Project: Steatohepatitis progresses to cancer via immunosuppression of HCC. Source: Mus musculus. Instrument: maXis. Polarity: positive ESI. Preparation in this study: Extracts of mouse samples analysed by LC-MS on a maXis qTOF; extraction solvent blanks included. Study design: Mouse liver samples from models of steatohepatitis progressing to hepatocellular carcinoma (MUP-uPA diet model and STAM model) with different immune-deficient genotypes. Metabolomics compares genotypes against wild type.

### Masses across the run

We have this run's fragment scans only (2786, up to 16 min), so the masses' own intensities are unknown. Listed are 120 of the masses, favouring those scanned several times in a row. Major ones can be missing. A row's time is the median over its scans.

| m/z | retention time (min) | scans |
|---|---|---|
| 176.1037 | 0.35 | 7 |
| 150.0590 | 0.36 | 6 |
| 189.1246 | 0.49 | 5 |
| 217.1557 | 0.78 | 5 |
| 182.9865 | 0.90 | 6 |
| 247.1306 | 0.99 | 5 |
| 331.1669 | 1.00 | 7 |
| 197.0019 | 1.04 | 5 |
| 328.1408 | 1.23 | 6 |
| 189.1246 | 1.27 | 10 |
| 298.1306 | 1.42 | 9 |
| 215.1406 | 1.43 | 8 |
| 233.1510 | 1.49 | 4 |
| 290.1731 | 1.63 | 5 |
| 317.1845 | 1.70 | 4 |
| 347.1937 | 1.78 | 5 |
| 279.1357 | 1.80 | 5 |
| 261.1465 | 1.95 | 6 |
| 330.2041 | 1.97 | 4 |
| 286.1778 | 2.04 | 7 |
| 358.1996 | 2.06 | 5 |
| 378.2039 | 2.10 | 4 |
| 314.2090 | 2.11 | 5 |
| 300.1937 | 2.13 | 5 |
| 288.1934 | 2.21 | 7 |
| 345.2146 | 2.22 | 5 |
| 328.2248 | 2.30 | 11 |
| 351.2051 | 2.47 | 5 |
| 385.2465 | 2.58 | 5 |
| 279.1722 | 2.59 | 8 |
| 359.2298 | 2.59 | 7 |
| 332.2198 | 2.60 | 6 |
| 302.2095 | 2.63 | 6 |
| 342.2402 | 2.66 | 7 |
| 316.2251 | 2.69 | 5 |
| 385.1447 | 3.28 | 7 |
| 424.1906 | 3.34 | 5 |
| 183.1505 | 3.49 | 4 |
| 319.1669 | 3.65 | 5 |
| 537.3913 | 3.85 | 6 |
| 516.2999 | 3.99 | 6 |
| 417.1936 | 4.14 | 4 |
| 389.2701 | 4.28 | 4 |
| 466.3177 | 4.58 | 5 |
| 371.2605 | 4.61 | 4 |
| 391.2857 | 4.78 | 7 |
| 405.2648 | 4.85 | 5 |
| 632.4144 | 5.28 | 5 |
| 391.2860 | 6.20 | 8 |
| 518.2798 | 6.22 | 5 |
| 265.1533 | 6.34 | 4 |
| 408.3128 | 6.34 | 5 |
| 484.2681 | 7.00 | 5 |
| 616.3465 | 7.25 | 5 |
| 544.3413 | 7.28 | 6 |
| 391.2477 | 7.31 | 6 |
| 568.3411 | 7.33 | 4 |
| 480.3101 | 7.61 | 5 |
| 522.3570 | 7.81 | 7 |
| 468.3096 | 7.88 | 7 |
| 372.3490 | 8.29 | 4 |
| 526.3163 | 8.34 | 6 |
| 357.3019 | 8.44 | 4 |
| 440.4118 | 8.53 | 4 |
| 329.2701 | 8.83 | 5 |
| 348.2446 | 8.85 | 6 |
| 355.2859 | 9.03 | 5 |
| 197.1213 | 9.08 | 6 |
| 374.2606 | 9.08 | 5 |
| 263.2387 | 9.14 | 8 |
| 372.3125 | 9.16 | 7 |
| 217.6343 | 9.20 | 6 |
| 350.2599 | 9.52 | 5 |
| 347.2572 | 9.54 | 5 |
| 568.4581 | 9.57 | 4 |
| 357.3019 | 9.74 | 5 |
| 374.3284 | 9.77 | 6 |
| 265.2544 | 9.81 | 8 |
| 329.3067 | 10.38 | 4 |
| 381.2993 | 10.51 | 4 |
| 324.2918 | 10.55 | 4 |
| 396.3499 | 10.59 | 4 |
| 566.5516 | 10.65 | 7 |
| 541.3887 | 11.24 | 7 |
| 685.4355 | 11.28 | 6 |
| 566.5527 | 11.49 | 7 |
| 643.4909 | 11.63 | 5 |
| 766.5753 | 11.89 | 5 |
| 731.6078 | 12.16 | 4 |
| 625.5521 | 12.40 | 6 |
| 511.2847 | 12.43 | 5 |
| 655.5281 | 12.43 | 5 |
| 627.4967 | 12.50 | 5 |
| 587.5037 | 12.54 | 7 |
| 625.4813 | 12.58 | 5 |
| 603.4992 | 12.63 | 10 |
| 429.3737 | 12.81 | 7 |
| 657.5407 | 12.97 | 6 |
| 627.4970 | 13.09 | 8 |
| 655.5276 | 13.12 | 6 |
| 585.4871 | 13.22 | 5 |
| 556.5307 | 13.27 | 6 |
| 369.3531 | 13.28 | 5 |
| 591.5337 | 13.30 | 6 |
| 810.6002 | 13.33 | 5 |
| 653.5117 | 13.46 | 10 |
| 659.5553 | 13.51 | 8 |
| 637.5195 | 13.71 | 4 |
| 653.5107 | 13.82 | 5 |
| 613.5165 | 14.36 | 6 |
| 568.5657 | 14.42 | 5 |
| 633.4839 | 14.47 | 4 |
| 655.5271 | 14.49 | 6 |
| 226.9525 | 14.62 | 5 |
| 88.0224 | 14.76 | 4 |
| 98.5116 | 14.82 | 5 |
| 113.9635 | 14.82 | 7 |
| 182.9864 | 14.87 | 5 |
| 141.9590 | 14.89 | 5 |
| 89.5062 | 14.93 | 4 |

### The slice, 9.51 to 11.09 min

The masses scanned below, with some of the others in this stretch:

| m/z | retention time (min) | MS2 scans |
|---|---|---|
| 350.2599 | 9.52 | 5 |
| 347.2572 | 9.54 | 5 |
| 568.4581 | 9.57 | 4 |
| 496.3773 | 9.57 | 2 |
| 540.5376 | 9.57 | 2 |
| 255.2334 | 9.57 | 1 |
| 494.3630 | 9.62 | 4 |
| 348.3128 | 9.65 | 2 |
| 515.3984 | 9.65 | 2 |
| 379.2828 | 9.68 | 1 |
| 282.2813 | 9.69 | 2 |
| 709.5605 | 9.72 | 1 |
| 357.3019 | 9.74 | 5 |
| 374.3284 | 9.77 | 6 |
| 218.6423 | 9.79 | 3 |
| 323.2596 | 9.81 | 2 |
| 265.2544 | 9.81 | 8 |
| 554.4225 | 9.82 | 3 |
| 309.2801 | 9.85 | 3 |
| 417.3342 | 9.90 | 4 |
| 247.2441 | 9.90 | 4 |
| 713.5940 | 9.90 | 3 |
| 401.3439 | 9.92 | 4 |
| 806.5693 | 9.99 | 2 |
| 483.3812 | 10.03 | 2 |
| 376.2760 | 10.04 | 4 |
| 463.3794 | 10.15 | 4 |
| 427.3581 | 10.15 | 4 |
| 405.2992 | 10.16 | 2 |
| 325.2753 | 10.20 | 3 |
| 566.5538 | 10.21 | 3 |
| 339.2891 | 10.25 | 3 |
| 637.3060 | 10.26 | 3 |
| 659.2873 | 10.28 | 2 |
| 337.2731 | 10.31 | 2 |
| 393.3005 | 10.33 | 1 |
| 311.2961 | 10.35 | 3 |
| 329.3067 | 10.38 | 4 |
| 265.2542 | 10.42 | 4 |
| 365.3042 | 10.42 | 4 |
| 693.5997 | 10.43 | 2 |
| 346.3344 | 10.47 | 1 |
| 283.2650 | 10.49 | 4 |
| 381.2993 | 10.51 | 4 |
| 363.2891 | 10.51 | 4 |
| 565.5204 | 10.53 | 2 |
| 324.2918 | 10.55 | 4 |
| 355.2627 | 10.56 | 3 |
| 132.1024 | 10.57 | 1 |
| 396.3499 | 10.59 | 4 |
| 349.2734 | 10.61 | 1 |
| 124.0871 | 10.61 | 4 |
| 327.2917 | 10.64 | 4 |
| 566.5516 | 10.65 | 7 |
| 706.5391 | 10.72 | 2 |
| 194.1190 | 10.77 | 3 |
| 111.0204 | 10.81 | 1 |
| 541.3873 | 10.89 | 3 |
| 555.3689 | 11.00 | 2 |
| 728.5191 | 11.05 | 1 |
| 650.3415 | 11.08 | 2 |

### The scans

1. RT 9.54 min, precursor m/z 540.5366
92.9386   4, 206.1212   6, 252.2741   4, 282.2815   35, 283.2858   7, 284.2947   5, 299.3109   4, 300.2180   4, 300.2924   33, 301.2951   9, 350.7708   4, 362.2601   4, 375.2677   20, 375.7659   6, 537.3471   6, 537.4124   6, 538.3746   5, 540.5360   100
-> Ion formula probably C34H70NO3+.

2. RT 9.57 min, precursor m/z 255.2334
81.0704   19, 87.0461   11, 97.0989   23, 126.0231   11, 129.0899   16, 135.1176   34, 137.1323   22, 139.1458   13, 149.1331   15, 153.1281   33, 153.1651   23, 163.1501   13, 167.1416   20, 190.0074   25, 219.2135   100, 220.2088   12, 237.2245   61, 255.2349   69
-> The ion is C16H31O2+.

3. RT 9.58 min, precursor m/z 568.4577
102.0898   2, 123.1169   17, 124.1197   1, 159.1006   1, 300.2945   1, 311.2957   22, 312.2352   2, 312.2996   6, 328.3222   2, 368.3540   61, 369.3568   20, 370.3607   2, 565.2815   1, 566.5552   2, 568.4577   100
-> Ion C33H62NO6+, likely [M+H]+ of C33H61NO6; structure open.
Annotated peaks: 568.4577 precursor; 368.3540 C23H46NO2+; 311.2957 C20H39O2+; 123.1169 C9H15+
Possible structures for C33H61NO6 [M+H]+ (probability): CCCCCCCCCCCCCCCCCC(=O)OCCN1C(C)(C)CC(OC(=O)CCC(=O)O)CC1(C)C (in silico) (21%); something else (79%)

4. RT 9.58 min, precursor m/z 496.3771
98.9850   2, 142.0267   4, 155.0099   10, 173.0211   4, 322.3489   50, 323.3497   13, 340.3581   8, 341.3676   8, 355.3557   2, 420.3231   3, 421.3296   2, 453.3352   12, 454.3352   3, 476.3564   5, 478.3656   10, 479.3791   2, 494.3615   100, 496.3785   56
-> The ion is C25H55NO6P+.

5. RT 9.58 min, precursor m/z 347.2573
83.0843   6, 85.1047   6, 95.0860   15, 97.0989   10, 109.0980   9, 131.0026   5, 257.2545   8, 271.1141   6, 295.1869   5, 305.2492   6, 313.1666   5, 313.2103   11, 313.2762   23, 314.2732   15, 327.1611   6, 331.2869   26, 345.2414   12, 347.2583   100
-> Fragments with one fitting formula: 95.0860 C7H11+, 83.0843 C6H11+. No formula scored well. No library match.

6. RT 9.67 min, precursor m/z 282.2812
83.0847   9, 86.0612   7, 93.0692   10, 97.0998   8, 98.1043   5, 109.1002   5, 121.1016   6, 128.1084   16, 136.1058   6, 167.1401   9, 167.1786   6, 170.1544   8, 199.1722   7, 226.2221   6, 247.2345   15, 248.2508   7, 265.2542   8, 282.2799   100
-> The ion is C18H36NO+.

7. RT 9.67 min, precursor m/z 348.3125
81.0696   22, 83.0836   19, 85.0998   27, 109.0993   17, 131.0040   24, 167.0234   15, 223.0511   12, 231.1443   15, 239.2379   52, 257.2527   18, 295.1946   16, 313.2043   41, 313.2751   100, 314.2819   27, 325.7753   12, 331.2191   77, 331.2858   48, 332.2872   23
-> The ion is C19H42NO4+. This scan alone may not settle the call. Some main peaks are unassigned, so the spectrum may be mixed.

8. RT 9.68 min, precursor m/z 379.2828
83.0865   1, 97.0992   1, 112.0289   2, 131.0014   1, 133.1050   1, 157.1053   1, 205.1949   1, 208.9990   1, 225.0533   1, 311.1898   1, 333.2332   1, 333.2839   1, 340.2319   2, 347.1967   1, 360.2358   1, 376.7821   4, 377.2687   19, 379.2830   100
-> The ion is C21H40NaO4+. Another ion of the same compound would help confirm this.

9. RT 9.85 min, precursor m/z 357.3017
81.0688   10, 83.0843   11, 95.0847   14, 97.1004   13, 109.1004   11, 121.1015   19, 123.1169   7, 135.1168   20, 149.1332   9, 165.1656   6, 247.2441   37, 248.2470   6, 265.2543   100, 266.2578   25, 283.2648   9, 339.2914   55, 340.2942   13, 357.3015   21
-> MG 18:1, C21H40O4, [M+H]+ (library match). Belongs to monoacylglycerol.
Annotated peaks: 357.3015 precursor; 339.2914 C21H39O3+ (loss of H2O); 283.2648 C18H35O2+ (loss of C3H6O2); 265.2543 C18H33O+ (loss of C3H8O3); 247.2441 C18H31+; 165.1656 C12H21+ (loss of C9H20O4); 149.1332 C11H17+; 135.1168 C10H15+; 123.1169 C9H15+; 121.1015 C9H13+; 109.1004 C8H13+; 97.1004 C7H13+; 95.0847 C7H11+; 83.0843 C6H11+; 81.0688 C6H9+

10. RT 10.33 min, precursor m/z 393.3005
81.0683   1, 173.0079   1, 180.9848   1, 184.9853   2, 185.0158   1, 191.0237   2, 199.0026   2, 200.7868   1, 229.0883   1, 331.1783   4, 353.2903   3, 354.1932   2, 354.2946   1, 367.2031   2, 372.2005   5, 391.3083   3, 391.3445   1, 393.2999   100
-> The ion is C22H42NaO4+. Another ion of the same compound would help confirm this.

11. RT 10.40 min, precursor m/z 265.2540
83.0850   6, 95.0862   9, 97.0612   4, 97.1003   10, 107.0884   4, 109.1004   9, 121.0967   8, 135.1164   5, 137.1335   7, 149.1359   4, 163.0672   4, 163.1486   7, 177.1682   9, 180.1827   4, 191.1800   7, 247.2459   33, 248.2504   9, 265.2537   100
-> The ion is C18H33O+.

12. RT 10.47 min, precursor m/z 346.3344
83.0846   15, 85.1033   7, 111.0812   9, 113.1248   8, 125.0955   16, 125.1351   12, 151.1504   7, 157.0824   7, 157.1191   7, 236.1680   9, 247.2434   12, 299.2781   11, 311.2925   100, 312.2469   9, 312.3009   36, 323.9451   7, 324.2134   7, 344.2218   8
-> Ion formula probably C20H44NO3+. Another ion of the same compound would help confirm this.
Annotated peaks: 311.2925 C20H39O2+ (loss of H2O + NH3); 247.2434 C18H31+; 125.0955 C8H13O+; 111.0812 C7H11O+; 83.0846 C6H11+

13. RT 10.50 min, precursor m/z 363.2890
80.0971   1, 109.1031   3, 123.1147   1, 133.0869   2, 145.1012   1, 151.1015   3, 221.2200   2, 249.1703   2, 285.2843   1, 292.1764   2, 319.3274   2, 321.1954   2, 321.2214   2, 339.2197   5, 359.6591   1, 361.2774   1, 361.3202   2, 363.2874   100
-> Ion formula probably C21H40NaO3+. Another ion of the same compound would help confirm this.

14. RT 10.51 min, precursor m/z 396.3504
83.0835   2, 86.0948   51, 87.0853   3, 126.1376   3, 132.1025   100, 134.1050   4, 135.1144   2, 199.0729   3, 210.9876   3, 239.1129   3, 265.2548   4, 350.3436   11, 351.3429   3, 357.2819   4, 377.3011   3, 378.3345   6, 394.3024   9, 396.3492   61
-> Tentatively the lipid FA 18:1 amide of leucine (C24H45NO3, [M+H]+). This scan alone may not settle the call.
Annotated peaks: 396.3492 precursor; 378.3345 C24H44NO2+ (loss of H2O); 350.3436 C23H44NO+ (loss of CH2O2); 132.1025 C6H14NO2+

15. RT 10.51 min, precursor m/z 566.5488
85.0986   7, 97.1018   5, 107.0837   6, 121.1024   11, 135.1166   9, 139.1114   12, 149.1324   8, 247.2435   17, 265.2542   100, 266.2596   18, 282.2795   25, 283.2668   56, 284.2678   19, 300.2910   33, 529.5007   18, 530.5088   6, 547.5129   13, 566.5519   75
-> Ion formula probably C36H72NO3+. This scan alone may not settle the call.
Annotated peaks: 566.5519 precursor; 300.2910 C18H38NO2+; 282.2795 C18H36NO+; 265.2542 C18H33O+; 247.2435 C18H31+; 149.1324 C11H17+; 139.1114 C9H15O+; 135.1166 C10H15+; 121.1024 C9H13+; 97.1018 C7H13+
Possible structures for C36H71NO3 [M+H]+ (probability): N-stearoyl-3-ketodihydrosphingosine, CCCCCCCCCCCCCCCCCC(=O)NC(CO)C(=O)CCCCCCCCCCCCCCC (12%); something else (88%)

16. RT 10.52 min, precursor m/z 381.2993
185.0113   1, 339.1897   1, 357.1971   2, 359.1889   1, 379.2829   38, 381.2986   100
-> The ion is C21H42NaO4+. Another ion of the same compound would help confirm this.

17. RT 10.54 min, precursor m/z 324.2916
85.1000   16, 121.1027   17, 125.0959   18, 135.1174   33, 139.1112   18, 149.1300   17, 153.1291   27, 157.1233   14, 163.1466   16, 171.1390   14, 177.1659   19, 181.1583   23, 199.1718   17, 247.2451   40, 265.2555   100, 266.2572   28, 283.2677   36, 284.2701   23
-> Ion formula probably C20H38NO2+.
Annotated peaks: 265.2555 C18H33O+ (loss of C2H5NO); 181.1583 C12H21O+ (loss of C8H17NO); 171.1390 C10H19O2+ (loss of C10H19N); 157.1233 C9H17O2+ (loss of C11H21N); 153.1291 C10H17O+ (loss of C10H21NO); 139.1112 C9H15O+ (loss of C11H23NO); 135.1174 C10H15+ (loss of C10H23NO2); 125.0959 C8H13O+ (loss of C12H25NO); 121.1027 C9H13+; 85.1000 C6H13+

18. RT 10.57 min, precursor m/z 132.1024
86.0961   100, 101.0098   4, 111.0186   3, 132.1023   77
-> Ion C6H14NO2+, likely [M+H]+ of C6H13NO2; structure open. Class: Carboxylic acids and derivatives.
Annotated peaks: 132.1023 precursor; 86.0961 C5H12N+ (loss of CH2O2)
Possible structures for C6H13NO2 [M+H]+ (probability): Isoleucine, CCC(C)C(N)C(=O)O (27%); Leucine, CC(C)CC(N)C(=O)O (6%); something else (67%)

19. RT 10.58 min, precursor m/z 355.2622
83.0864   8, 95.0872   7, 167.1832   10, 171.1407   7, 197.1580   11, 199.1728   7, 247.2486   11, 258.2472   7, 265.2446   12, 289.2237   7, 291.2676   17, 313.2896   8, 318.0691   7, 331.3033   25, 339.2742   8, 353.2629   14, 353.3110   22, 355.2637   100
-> Ion formula probably C22H36NaO2+. Another ion of the same compound would help confirm this.

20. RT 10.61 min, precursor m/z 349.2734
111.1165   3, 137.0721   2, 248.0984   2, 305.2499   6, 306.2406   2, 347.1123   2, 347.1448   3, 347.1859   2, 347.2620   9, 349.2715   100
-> Ion formula probably C22H37O3+. This scan alone may not settle the call.

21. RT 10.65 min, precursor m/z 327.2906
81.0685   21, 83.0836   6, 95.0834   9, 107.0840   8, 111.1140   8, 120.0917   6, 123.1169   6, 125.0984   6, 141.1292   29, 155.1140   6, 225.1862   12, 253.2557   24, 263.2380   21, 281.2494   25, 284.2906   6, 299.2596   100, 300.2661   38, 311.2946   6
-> Ion formula probably C20H39O3+.
Annotated peaks: 299.2596 C18H35O3+ (loss of C2H4); 281.2494 C18H33O2+ (loss of C2H6O); 263.2380 C18H31O+; 225.1862 C14H25O2+ (loss of C6H14O); 141.1292 C9H17O+ (loss of C11H22O2); 123.1169 C9H15+; 81.0685 C6H9+

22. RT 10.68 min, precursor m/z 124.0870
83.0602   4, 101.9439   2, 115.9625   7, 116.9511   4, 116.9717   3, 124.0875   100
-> The ion is C6H10N3+. This scan alone may not settle the call.

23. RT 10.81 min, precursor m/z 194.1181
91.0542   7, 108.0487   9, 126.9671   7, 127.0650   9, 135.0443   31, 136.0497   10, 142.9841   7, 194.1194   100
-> Ion formula probably C11H16NO2+.

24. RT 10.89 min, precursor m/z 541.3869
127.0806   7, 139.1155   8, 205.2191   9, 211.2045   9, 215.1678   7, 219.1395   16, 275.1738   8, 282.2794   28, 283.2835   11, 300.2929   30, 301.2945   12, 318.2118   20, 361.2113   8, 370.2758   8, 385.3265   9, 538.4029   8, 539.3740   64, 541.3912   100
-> Ion formula probably C34H53O5+. This scan alone may not settle the call.

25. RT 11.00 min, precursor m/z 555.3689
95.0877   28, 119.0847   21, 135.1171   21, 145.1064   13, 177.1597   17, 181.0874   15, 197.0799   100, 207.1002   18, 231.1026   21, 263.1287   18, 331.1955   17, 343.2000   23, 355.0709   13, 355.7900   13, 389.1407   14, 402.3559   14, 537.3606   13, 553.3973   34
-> Ion formula probably C34H51O6+. This scan alone may not settle the call.

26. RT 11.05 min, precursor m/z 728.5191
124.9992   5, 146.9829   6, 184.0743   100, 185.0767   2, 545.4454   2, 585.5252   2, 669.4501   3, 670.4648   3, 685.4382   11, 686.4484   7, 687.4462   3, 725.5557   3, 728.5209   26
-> Ion formula probably C38H76NNaO8P+. Class: Glycerophospholipids.

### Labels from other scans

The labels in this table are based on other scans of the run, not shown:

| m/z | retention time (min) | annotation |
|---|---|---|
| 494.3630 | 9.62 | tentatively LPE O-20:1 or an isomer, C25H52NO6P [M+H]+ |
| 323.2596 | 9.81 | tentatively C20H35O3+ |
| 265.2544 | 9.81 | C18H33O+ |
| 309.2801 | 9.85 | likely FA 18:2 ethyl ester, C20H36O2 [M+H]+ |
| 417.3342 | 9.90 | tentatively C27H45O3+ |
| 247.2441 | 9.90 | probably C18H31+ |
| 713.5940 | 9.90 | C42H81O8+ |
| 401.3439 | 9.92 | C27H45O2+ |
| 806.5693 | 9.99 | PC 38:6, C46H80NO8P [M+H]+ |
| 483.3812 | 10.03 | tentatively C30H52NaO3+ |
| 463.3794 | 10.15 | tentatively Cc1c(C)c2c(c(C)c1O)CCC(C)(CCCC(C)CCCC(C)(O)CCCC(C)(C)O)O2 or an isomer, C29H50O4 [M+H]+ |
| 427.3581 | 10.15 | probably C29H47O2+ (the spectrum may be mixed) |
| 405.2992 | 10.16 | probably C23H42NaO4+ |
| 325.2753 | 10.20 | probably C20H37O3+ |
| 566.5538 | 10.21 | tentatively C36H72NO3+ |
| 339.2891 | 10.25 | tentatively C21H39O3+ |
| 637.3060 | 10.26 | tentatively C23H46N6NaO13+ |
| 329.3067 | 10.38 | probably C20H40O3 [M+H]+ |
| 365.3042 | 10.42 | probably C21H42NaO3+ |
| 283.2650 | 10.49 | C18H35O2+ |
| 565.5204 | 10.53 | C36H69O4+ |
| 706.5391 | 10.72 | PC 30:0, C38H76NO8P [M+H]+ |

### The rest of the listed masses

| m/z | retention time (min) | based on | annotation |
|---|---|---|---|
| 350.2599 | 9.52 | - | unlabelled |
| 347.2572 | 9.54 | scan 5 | unlabelled |
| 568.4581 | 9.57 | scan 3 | probably C33H61NO6 [M+H]+ |
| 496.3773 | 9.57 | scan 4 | probably C25H55NO6P+ |
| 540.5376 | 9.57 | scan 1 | tentatively C34H70NO3+ |
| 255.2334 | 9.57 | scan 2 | probably C16H31O2+ |
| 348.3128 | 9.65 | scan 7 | probably C19H42NO4+ (the spectrum may be mixed) |
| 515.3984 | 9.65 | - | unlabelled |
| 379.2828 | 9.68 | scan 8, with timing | probably [M+Na]+ of the molecule that gives 357.3019 (putatively MG 18:1) |
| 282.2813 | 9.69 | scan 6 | probably C18H36NO+ |
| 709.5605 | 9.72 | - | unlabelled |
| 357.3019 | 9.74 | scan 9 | putatively MG 18:1, C21H40O4 [M+H]+ |
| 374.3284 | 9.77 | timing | probably [M+NH4]+ of the molecule that gives 357.3019 (putatively MG 18:1) |
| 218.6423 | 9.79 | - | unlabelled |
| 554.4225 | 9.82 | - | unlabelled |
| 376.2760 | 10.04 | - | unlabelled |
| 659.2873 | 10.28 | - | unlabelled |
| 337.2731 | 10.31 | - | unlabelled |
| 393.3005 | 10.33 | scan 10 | probably C22H42NaO4+ |
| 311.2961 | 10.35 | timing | probably [M+H-H2O]+ of the molecule that gives 329.3067 (C20H40O3) |
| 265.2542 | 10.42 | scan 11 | probably C18H33O+ |
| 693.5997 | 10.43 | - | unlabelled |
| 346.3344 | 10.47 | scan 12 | tentatively C20H44NO3+ |
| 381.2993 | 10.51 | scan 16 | probably C21H42NaO4+ |
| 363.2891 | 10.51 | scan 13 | tentatively C21H40NaO3+ |
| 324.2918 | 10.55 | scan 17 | tentatively C20H38NO2+ |
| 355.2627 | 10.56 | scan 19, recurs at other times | tentatively C22H36NaO2+ (perhaps background, or a peak's tail) |
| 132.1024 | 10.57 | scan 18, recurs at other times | probably C6H13NO2 [M+H]+ (perhaps background, or a peak's tail) |
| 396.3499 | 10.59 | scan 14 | tentatively FA 18:1 amide of leucine, C24H45NO3 [M+H]+ |
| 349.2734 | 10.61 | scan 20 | tentatively C22H37O3+ |
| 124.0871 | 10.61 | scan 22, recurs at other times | probably C6H10N3+ (perhaps background, or a peak's tail) |
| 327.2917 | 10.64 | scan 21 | tentatively C20H39O3+ |
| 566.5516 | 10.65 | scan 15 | tentatively C36H72NO3+ |
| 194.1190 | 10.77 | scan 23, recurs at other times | tentatively C11H16NO2+ (perhaps background, or a peak's tail) |
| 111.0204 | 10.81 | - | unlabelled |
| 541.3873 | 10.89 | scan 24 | tentatively C34H53O5+ |
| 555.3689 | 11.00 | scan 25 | tentatively C34H51O6+ |
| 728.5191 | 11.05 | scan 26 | tentatively C38H76NNaO8P+ |
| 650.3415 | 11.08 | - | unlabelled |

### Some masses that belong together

- At 9.74 min, 3 masses probably come from one molecule, putatively MG 18:1 (C21H40O4): 357.3019 [M+H]+, 379.2828 [M+Na]+ and 374.3284 [M+NH4]+.
- At 10.38 min, 2 masses probably come from one molecule, C20H40O3: 329.3067 [M+H]+ and 311.2961 [M+H-H2O]+.